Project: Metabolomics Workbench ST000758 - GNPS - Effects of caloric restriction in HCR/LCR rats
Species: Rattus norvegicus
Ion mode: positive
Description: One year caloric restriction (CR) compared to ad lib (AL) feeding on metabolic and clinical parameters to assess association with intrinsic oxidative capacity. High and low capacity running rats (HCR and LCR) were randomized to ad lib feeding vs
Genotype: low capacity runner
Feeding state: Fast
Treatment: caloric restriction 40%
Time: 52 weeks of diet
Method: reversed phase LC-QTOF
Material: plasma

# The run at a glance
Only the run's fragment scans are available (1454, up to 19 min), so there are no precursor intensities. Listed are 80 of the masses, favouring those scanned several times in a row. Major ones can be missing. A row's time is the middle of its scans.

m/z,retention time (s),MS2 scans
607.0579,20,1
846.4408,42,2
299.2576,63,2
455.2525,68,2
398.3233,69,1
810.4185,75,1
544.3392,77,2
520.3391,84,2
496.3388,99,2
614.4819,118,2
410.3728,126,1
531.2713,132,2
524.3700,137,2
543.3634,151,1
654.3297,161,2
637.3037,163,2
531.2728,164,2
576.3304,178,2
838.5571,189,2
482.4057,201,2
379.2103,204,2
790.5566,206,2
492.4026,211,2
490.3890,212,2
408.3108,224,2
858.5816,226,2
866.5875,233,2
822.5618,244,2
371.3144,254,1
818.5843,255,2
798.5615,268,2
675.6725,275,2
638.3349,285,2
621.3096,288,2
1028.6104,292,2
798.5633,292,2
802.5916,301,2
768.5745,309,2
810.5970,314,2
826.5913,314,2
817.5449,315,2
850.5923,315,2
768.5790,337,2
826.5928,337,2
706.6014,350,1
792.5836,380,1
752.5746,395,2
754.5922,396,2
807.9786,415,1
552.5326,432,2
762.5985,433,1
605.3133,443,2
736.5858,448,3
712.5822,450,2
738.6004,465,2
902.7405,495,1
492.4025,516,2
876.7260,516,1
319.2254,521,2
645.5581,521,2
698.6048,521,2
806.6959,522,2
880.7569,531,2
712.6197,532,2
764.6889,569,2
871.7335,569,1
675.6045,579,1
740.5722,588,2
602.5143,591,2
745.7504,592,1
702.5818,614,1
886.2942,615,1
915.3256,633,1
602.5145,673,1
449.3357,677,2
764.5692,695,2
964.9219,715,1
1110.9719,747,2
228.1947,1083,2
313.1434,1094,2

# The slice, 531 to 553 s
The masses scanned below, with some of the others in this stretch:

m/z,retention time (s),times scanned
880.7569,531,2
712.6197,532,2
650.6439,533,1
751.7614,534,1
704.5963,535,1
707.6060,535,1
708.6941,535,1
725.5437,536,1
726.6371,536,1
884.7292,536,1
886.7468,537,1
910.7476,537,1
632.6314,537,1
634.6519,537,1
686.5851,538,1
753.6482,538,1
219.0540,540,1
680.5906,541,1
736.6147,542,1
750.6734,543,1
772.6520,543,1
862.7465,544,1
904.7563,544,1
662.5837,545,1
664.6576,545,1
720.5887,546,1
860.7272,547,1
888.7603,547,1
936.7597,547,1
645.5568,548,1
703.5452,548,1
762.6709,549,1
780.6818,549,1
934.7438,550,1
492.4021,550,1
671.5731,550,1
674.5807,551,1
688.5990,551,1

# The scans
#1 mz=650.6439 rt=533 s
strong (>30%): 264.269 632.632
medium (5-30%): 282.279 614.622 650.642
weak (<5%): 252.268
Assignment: Cer 18:1;O2/24:0, C42H83NO3, [M+H]+; ceramide by its class-specific fragments. Double-bond positions are not determined.
Annotated peaks:
264.269 C18H34N+
282.279 C18H36NO+
614.622 C42H80NO+ (loss of 2 H2O)
632.632 C42H82NO2+ (loss of H2O)
650.642 precursor

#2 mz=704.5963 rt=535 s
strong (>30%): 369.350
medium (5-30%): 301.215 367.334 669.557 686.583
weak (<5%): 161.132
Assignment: [M+NH4]+ of CE 20:5;O, C47H74O3.
Annotated peaks:
301.215 C20H29O2+
367.334 C27H43+
369.350 C27H45+
669.557 C47H73O2+ (loss of H2O + NH3)
686.583 C47H76NO2+ (loss of H2O)

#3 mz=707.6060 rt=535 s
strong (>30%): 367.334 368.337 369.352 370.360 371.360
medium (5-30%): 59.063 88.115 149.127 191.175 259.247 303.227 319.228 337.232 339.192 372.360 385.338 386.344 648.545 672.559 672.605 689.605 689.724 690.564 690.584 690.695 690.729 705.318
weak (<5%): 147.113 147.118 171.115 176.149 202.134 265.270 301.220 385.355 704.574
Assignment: Best ion formula, uncertain: C46H79N2O3+. Another ion of the same compound would help confirm this.
Annotated peaks:
147.113 C6H15N2O2+
149.127 C6H17N2O2+
191.175 C9H23N2O2+
319.228 C20H31O3+
369.352 C27H45+
386.344 C26H44NO+
690.584 C46H76NO3+ (loss of NH3)

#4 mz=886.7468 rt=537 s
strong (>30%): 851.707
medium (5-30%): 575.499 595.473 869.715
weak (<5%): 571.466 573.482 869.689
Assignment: Best ion formula, uncertain: C55H100NO7+.
Annotated peaks:
575.499 C37H67O4+
851.707 C55H95O6+ (loss of H2O + NH3)
869.715 C55H97O7+ (loss of NH3)

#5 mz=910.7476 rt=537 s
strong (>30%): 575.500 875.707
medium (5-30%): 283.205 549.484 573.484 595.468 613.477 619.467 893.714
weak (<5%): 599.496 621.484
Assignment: Ion C57H100NO7+, likely [M+NH4]+ of C57H96O7; structure open.
Annotated peaks:
283.205 C20H27O+
549.484 C35H65O4+
573.484 C37H65O4+
575.500 C37H67O4+
595.468 C39H63O4+
875.707 C57H95O6+ (loss of H2O + NH3)
893.714 C57H97O7+ (loss of NH3)

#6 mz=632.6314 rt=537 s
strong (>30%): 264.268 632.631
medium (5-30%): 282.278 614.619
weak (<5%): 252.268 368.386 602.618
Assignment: Appears at about the same time as scan 1, and together they fit one molecule, C42H83NO3, as [M+H]+ there and [M+H-H2O]+ here. The ion is then C42H82NO2+.
Annotated peaks:
252.268 C17H34N+
264.268 C18H34N+
282.278 C18H36NO+
602.618 C41H80NO+ (loss of CH2O)
614.619 C42H80NO+ (loss of H2O)
632.631 precursor

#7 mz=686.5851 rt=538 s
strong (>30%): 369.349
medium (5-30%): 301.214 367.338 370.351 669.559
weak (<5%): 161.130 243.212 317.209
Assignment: CE 20:6, C47H72O2, [M+NH4]+; cholesteryl ester by its class-specific fragments.
Annotated peaks:
301.214 C20H29O2+
367.338 C27H43+
369.349 C27H45+
669.559 C47H73O2+ (loss of NH3)

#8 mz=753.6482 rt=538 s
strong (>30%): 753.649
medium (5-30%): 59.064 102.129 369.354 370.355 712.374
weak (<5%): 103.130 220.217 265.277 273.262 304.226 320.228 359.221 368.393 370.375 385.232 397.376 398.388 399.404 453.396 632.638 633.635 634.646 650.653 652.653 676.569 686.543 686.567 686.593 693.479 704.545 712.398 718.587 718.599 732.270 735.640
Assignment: Neutral losses: H2O to 735.640. Small ions: 102.129 C6H16N+.

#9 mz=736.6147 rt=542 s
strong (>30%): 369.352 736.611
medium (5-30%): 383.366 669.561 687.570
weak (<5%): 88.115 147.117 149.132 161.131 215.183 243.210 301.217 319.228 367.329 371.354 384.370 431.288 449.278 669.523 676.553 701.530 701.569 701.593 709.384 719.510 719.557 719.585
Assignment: Ranked ion formulas (unconfirmed): C43H82N3O6+ 0.25. Small ions: 147.117 C11H15+.

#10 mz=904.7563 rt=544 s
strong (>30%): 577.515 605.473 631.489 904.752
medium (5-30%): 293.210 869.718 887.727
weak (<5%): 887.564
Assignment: C55H98O8, [M+NH4]+: TG 52:4;O2 or an isomer (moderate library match).
Annotated peaks:
293.210 C18H29O3+
577.515 C37H69O4+
605.473 C37H65O6+
631.489 C39H67O6+
887.727 C55H99O8+ (loss of NH3)
904.752 precursor

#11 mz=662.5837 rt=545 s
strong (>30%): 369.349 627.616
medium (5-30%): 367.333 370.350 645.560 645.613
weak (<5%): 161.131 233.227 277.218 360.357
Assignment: Fragments are those of a cholesteryl ester. Mass fits CE 18:4, C45H72O2, as [M+NH4]+.
Annotated peaks:
277.218 C18H29O2+
367.333 C27H43+
369.349 C27H45+
645.560 C45H73O2+ (loss of NH3)

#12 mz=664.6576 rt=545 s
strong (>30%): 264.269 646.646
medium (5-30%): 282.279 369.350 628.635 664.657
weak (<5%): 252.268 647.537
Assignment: [M+H]+ of Cer 18:1;O2/25:0, C43H85NO3 (rule-based lipid annotation).
Annotated peaks:
264.269 C18H34N+
282.279 C18H36NO+
628.635 C43H82NO+ (loss of 2 H2O)
646.646 C43H84NO2+ (loss of H2O)
664.657 precursor

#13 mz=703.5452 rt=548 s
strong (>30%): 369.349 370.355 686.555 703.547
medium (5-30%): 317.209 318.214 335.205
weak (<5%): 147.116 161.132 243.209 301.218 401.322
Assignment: Best ion formula, uncertain: C45H76KO3+. Another ion of the same compound would help confirm this.

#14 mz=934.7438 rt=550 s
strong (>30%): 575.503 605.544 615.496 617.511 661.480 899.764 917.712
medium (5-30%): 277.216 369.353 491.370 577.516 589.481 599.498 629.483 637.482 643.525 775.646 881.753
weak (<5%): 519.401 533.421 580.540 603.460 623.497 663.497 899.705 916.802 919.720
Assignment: Ion formula C57H101NNaO7+; adduct and structure open. Another ion of the same compound would help confirm this.
Annotated peaks:
369.353 C27H45+
605.544 C37H74NaO4+
661.480 C41H66NaO5+
881.753 C57H101O6+ (loss of NNaO)
917.712 C57H98NaO7+ (loss of NH3)

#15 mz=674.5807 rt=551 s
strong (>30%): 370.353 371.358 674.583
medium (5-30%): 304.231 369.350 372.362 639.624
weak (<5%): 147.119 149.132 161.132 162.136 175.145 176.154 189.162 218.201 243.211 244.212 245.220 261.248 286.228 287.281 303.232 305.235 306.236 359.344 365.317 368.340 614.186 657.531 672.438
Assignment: Precursor ion composition C46H76NO2+; no structure assigned.
Annotated peaks:
149.132 C11H17+
161.132 C12H17+
303.232 C20H31O2+
369.350 C27H45+
674.583 precursor

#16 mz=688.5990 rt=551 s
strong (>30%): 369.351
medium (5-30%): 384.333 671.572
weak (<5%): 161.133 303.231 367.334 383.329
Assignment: Level 3: CE 20:5 | C47H74O2 | [M+NH4]+. The chain is known only by its carbons and double bonds.
Annotated peaks:
303.231 C20H31O2+
369.351 C27H45+
383.329 C27H43O+
671.572 C47H75O2+ (loss of NH3)

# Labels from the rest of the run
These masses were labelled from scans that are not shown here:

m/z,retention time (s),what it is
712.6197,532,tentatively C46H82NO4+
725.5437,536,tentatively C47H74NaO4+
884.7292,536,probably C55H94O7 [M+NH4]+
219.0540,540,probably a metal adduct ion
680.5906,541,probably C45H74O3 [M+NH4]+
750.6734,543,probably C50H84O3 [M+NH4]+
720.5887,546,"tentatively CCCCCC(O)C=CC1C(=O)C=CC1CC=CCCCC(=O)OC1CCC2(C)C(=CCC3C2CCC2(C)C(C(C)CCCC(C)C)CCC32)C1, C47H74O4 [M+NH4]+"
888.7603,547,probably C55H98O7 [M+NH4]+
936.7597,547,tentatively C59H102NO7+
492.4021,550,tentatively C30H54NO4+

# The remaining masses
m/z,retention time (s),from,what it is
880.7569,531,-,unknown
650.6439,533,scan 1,"Cer 18:1;O2/24:0, C42H83NO3 [M+H]+"
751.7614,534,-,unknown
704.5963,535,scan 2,"CE 20:5;O, C47H74O3 [M+NH4]+"
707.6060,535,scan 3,tentatively C46H79N2O3+
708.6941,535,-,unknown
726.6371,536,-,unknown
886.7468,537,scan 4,tentatively C55H100NO7+
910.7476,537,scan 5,probably C57H96O7 [M+NH4]+
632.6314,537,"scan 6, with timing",probably [M+H-H2O]+ of the molecule that gives 650.6439 (Cer 18:1;O2/24:0)
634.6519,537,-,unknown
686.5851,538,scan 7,"CE 20:6, C47H72O2 [M+NH4]+"
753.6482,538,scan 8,unknown
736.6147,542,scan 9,unknown
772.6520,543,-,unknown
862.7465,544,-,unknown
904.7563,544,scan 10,"tentatively TG 52:4;O2 or an isomer, C55H98O8 [M+NH4]+"
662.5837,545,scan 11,"CE 18:4, C45H72O2 [M+NH4]+"
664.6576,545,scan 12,"Cer 18:1;O2/25:0, C43H85NO3 [M+H]+"
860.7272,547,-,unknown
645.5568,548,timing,probably [M+H]+ of the molecule that gives 662.5837 (CE 18:4)
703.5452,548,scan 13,tentatively C45H76KO3+
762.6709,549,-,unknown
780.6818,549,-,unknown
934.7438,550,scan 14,probably C57H101NNaO7+
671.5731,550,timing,probably [M+H]+ of the molecule that gives 688.5990 (CE 20:5)
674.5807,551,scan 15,C46H76NO2+
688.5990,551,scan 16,"CE 20:5, C47H74O2 [M+NH4]+"

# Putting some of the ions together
- At 533 s, 2 masses probably come from one molecule, Cer 18:1;O2/24:0 (C42H83NO3): 650.6439 [M+H]+ and 632.6314 [M+H-H2O]+.
- At 545 s, 2 masses probably come from one molecule, CE 18:4 (C45H72O2): 662.5837 [M+NH4]+ and 645.5568 [M+H]+.
- At 551 s, 2 masses probably come from one molecule, CE 20:5 (C47H74O2): 688.5990 [M+NH4]+ and 671.5731 [M+H]+.